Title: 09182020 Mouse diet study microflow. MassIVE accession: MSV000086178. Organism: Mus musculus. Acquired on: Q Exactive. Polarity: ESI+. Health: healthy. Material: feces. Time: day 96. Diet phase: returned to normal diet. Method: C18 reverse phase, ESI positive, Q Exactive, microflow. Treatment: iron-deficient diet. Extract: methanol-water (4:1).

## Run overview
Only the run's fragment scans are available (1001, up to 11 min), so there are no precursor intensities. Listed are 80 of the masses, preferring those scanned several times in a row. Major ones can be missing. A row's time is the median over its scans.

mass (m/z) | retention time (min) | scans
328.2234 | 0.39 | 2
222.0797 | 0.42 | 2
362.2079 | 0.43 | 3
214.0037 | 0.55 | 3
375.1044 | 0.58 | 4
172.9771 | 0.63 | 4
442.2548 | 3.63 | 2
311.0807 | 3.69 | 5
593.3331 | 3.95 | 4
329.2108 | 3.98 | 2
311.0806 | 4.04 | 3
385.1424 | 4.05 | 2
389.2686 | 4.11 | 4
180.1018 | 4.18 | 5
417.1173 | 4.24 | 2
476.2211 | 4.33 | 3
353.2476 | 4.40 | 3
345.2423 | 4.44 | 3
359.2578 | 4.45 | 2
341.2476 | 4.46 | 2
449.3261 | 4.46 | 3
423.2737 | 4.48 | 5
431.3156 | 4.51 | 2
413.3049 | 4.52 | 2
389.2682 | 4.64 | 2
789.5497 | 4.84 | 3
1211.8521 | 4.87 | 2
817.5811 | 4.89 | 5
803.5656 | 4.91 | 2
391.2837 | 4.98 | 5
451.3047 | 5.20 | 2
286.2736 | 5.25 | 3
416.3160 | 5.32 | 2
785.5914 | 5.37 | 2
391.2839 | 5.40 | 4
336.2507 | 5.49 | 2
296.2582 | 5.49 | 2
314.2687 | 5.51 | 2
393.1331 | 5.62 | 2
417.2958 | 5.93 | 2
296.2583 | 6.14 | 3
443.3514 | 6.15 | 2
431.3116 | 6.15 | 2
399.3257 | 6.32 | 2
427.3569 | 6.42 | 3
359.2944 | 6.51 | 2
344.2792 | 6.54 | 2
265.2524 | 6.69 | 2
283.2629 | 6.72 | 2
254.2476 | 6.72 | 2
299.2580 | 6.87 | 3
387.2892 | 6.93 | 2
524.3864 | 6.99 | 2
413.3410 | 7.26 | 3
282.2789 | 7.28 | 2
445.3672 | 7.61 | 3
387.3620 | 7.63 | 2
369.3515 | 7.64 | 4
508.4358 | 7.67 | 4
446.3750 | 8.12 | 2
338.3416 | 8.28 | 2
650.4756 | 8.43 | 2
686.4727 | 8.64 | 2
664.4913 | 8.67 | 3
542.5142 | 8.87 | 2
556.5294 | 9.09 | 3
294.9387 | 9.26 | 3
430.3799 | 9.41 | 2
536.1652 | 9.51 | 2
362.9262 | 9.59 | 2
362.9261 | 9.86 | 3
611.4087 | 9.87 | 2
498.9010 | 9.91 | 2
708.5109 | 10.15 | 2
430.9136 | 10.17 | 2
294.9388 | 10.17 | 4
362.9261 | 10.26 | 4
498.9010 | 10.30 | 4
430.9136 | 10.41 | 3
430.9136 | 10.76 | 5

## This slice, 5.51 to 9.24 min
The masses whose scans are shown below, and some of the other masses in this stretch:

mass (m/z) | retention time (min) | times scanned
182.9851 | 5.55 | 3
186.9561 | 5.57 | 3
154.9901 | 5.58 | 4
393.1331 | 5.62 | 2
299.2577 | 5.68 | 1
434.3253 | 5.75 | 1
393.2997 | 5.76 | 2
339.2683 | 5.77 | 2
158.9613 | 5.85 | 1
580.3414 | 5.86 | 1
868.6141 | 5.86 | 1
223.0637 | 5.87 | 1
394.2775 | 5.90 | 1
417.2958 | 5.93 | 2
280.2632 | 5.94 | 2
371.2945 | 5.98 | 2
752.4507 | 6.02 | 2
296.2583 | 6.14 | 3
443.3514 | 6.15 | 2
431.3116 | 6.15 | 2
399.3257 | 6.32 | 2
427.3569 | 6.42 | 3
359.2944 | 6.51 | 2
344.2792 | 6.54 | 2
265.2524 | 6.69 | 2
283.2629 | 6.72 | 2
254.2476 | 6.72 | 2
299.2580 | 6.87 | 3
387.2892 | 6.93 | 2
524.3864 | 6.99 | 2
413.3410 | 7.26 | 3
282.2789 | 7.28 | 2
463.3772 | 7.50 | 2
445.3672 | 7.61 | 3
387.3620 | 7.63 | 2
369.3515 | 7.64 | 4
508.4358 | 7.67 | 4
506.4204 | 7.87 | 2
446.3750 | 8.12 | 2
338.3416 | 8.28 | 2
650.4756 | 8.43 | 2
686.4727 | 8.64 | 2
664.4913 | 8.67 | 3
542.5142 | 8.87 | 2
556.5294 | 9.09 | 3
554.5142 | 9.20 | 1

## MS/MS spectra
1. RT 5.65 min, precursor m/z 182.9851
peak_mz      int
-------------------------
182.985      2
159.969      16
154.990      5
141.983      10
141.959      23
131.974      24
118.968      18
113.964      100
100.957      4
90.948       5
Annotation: Likely inorganic or metal-containing ion. Estimated probability 0.80.

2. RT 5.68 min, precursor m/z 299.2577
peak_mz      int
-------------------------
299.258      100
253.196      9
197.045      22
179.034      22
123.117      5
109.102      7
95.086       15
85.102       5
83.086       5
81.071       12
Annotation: The ion is C18H35O3+. A better scan would help confirm this.

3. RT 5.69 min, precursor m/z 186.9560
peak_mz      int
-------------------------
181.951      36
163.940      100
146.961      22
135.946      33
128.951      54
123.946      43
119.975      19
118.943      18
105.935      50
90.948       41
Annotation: Likely inorganic or metal-containing ion. Estimated probability 0.80.

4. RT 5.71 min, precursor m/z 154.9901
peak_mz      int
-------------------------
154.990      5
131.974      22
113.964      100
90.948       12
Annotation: Likely inorganic or metal-containing ion. Estimated probability 0.80.

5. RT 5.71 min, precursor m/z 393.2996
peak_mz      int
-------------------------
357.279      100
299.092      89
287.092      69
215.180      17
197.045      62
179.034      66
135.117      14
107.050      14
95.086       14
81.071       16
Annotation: [M+H]+ of C24H40O4; probably Deoxycholic acid, CC(CCC(=O)O)C1CCC2C3CCC4CC(O)CCC4(C)C3CC(O)C12C or a near isomer.

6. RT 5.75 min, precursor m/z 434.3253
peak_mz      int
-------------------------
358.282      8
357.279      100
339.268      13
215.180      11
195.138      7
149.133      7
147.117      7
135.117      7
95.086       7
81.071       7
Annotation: Best ion formula, uncertain: C26H44NO4+. Estimated probability 0.53.
Peak formulas, by exact mass:
357.279 C24H37O2+ loss of C2H7NO2
339.268 C24H35O+
215.180 C16H23+
195.138 C12H19O2+
149.133 C11H17+
147.117 C11H15+
135.117 C10H15+
95.086 C7H11+
81.071 C6H9+

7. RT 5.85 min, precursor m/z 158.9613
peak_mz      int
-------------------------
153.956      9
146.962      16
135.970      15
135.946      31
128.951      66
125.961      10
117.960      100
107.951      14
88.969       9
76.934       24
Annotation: Likely salt cluster ion. Estimated probability 0.80.

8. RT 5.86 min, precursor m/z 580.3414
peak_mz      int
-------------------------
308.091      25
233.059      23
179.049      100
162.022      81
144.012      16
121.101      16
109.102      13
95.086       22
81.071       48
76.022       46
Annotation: Best ion formula, uncertain: C30H50N3O6S+. Estimated probability 0.89. Class: Carboxylic acids and derivatives.
Peak formulas, by exact mass:
308.091 C10H18N3O6S+
162.022 C5H8NO3S+
144.012 C5H6NO2S+
109.102 C8H13+
95.086 C7H11+
81.071 C6H9+
76.022 C2H6NS+

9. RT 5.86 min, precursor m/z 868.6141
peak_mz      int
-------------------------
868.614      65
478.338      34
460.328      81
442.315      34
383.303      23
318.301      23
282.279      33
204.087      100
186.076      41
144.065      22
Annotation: Best ion formula, uncertain: C40H92N3O12P2+. This ion alone may not settle the call. Estimated probability 0.53.
Peak formulas, by exact mass:
868.614 C40H92N3O12P2+ (precursor)
383.303 C18H44N2O4P+
318.301 C18H40NO3+
282.279 C18H36NO+
204.087 C8H14NO5+
186.076 C8H12NO4+
144.065 C6H10NO3+

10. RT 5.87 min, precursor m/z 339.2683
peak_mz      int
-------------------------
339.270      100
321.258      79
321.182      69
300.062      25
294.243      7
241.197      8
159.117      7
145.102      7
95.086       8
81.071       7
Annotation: Best ion formula, uncertain: C24H35O+.

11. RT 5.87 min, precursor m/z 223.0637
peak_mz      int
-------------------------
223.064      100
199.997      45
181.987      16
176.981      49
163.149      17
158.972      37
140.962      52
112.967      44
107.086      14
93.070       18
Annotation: Small ions: 107.086 C8H11+, 93.070 C7H9+. No formula scored well. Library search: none.

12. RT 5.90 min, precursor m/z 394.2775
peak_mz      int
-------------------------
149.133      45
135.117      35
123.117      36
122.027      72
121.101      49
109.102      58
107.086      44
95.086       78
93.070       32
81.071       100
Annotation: [M+H]+ of C23H39NO2S; best candidate, uncertain: S-geranylgeranyl-cysteine, CC(C)=CCCC(C)=CCCC(C)=CCCC(C)=CCSCC(N)C(=O)O. Estimated probability 0.59. Class: Prenol lipids.
Peak formulas, by exact mass:
149.133 C11H17+
135.117 C10H15+
123.117 C9H15+
122.027 C3H8NO2S+
109.102 C8H13+
107.086 C8H11+
95.086 C7H11+
93.070 C7H9+
81.071 C6H9+
Possible structures for C23H39NO2S [M+H]+ (probability):
59% S-geranylgeranyl-cysteine, CC(C)=CCCC(C)=CCCC(C)=CCCC(C)=CCSCC(N)C(=O)O
6% CC(C)=CCCC(C)=CCC(C=C(C)CCC=C(C)C)SCC(N)C(=O)O
5% CC(C)=CCCC(C)=CCCC(C)=CCCC(C)=CCNC(CS)C(=O)O
3% CC(C)=CCCC(C)=CCCC(C)=CCCC(C)=CCOC(=O)C(N)CS
27% something else

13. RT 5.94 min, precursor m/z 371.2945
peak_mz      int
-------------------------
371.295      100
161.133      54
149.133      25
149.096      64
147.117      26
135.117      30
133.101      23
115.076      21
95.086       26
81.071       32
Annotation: [M+H-2H2O]+ of C25H42O4; probably Methyl Deoxycholate, COC(=O)CCC(C)C1CCC2C3CCC4CC(O)CCC4(C)C3CC(O)C12C or a near isomer. Estimated probability 0.83. Class: Steroids and steroid derivatives.
Peak formulas, by exact mass:
371.295 C25H39O2+ (precursor)
161.133 C12H17+
149.133 C11H17+
149.096 C10H13O+
147.117 C11H15+
135.117 C10H15+
133.101 C10H13+
115.076 C6H11O2+
95.086 C7H11+
81.071 C6H9+
Possible structures (probability):
48% Methyl Deoxycholate, COC(=O)CCC(C)C1CCC2C3CCC4CC(O)CCC4(C)C3CC(O)C12C as [M+H-2H2O]+
6% COC(=O)CCC(C)C1CCC2C3C(O)CC4CC(O)CCC4(C)C3CCC12C as [M+H-2H2O]+
5% COC(=O)CCC(C)C1CCC2C3CCC4C=CCCC4(C)C3CC(O)C12C as [M+H-H2O]+
5% COC(=O)CCC(C)C1CCC2C3CCC4CC(O)CCC4(C)C3C(O)CC12C as [M+H-2H2O]+
3% CC(CCC(=O)O)C1(C)CCC2C3C(O)CC4CC(O)CCC4(C)C3CCC21C as [M+H-2H2O]+
33% something else

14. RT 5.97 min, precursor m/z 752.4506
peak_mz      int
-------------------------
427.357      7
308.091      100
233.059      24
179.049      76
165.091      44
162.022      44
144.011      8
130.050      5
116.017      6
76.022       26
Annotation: Ion C39H66N3O9S+, likely [M+H]+ of C39H65N3O9S; structure open. Estimated probability 0.85.
Peak formulas, by exact mass:
427.357 C29H47O2+
308.091 C10H18N3O6S+
233.059 C8H13N2O4S+
165.091 C10H13O2+
162.022 C5H8NO3S+
144.011 C5H6NO2S+
130.050 C5H8NO3+
116.017 C4H6NOS+
76.022 C2H6NS+

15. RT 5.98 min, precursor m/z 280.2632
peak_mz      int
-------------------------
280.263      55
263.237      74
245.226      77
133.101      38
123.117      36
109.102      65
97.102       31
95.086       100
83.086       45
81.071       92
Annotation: Probably FA 18:2 amide, C18H33NO, as [M+H]+. Estimated probability 0.79.
Peak formulas, by exact mass:
280.263 C18H34NO+ (precursor)
263.237 C18H31O+ loss of NH3
245.226 C18H29+ loss of H2O + NH3
133.101 C10H13+
123.117 C9H15+
109.102 C8H13+
97.102 C7H13+
95.086 C7H11+
83.086 C6H11+
81.071 C6H9+

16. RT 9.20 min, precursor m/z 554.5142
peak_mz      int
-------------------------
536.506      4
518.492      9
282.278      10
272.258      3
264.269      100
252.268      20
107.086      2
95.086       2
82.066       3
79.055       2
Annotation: Ion C34H68NO4+, likely [M+H]+ of C34H67NO4; structure open. Estimated probability 0.96.
Peak formulas, by exact mass:
536.506 C34H66NO3+ loss of H2O
264.269 C18H34N+
252.268 C17H34N+

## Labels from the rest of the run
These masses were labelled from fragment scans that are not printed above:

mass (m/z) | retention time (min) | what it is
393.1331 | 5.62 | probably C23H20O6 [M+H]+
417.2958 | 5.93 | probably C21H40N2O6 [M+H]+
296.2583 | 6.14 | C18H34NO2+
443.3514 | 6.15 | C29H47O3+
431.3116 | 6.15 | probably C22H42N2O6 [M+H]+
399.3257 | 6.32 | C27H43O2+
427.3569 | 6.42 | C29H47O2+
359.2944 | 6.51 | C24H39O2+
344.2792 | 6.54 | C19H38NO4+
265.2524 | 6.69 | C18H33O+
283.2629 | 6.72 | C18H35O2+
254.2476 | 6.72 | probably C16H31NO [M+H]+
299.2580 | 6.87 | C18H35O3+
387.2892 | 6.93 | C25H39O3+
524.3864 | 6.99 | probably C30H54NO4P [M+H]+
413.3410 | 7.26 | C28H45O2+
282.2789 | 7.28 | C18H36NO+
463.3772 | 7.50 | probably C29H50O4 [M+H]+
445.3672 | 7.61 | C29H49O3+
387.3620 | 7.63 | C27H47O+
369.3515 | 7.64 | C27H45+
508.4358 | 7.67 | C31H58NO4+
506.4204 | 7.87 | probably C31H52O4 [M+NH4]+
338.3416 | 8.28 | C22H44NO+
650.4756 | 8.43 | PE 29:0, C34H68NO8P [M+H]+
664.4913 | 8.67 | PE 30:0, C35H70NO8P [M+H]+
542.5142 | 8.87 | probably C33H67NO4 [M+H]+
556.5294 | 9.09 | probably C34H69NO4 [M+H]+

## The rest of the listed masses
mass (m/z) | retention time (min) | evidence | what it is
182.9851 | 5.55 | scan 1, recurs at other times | probably an inorganic or metal-containing ion (perhaps background, or a peak's tail)
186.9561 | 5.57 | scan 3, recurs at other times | probably an inorganic or metal-containing ion (perhaps background, or a peak's tail)
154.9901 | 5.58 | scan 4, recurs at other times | probably an inorganic or metal-containing ion (perhaps background, or a peak's tail)
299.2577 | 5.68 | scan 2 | probably C18H35O3+
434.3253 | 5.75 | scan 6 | tentatively C26H44NO4+
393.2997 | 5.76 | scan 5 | likely Deoxycholic acid or an isomer, C24H40O4 [M+H]+
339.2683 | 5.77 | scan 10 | tentatively C24H35O+
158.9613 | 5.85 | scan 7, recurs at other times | probably a salt cluster ion (perhaps background, or a peak's tail)
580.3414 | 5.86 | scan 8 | tentatively C30H50N3O6S+
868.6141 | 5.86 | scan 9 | tentatively C40H92N3O12P2+
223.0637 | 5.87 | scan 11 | unassigned
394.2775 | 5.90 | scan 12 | tentatively S-geranylgeranyl-cysteine, C23H39NO2S [M+H]+
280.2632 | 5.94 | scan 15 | likely FA 18:2 amide, C18H33NO [M+H]+
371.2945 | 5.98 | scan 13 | likely Methyl Deoxycholate or an isomer, C25H42O4 [M+H-2H2O]+
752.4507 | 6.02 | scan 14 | probably C39H65N3O9S [M+H]+
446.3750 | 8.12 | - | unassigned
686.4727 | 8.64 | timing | probably [M+Na]+ of the molecule that gives 664.4913 (PE 30:0)
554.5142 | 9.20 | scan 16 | probably C34H67NO4 [M+H]+

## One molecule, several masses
- At 8.67 min, 2 masses probably come from one molecule, PE 30:0 (C35H70NO8P): 664.4913 [M+H]+ and 686.4727 [M+Na]+.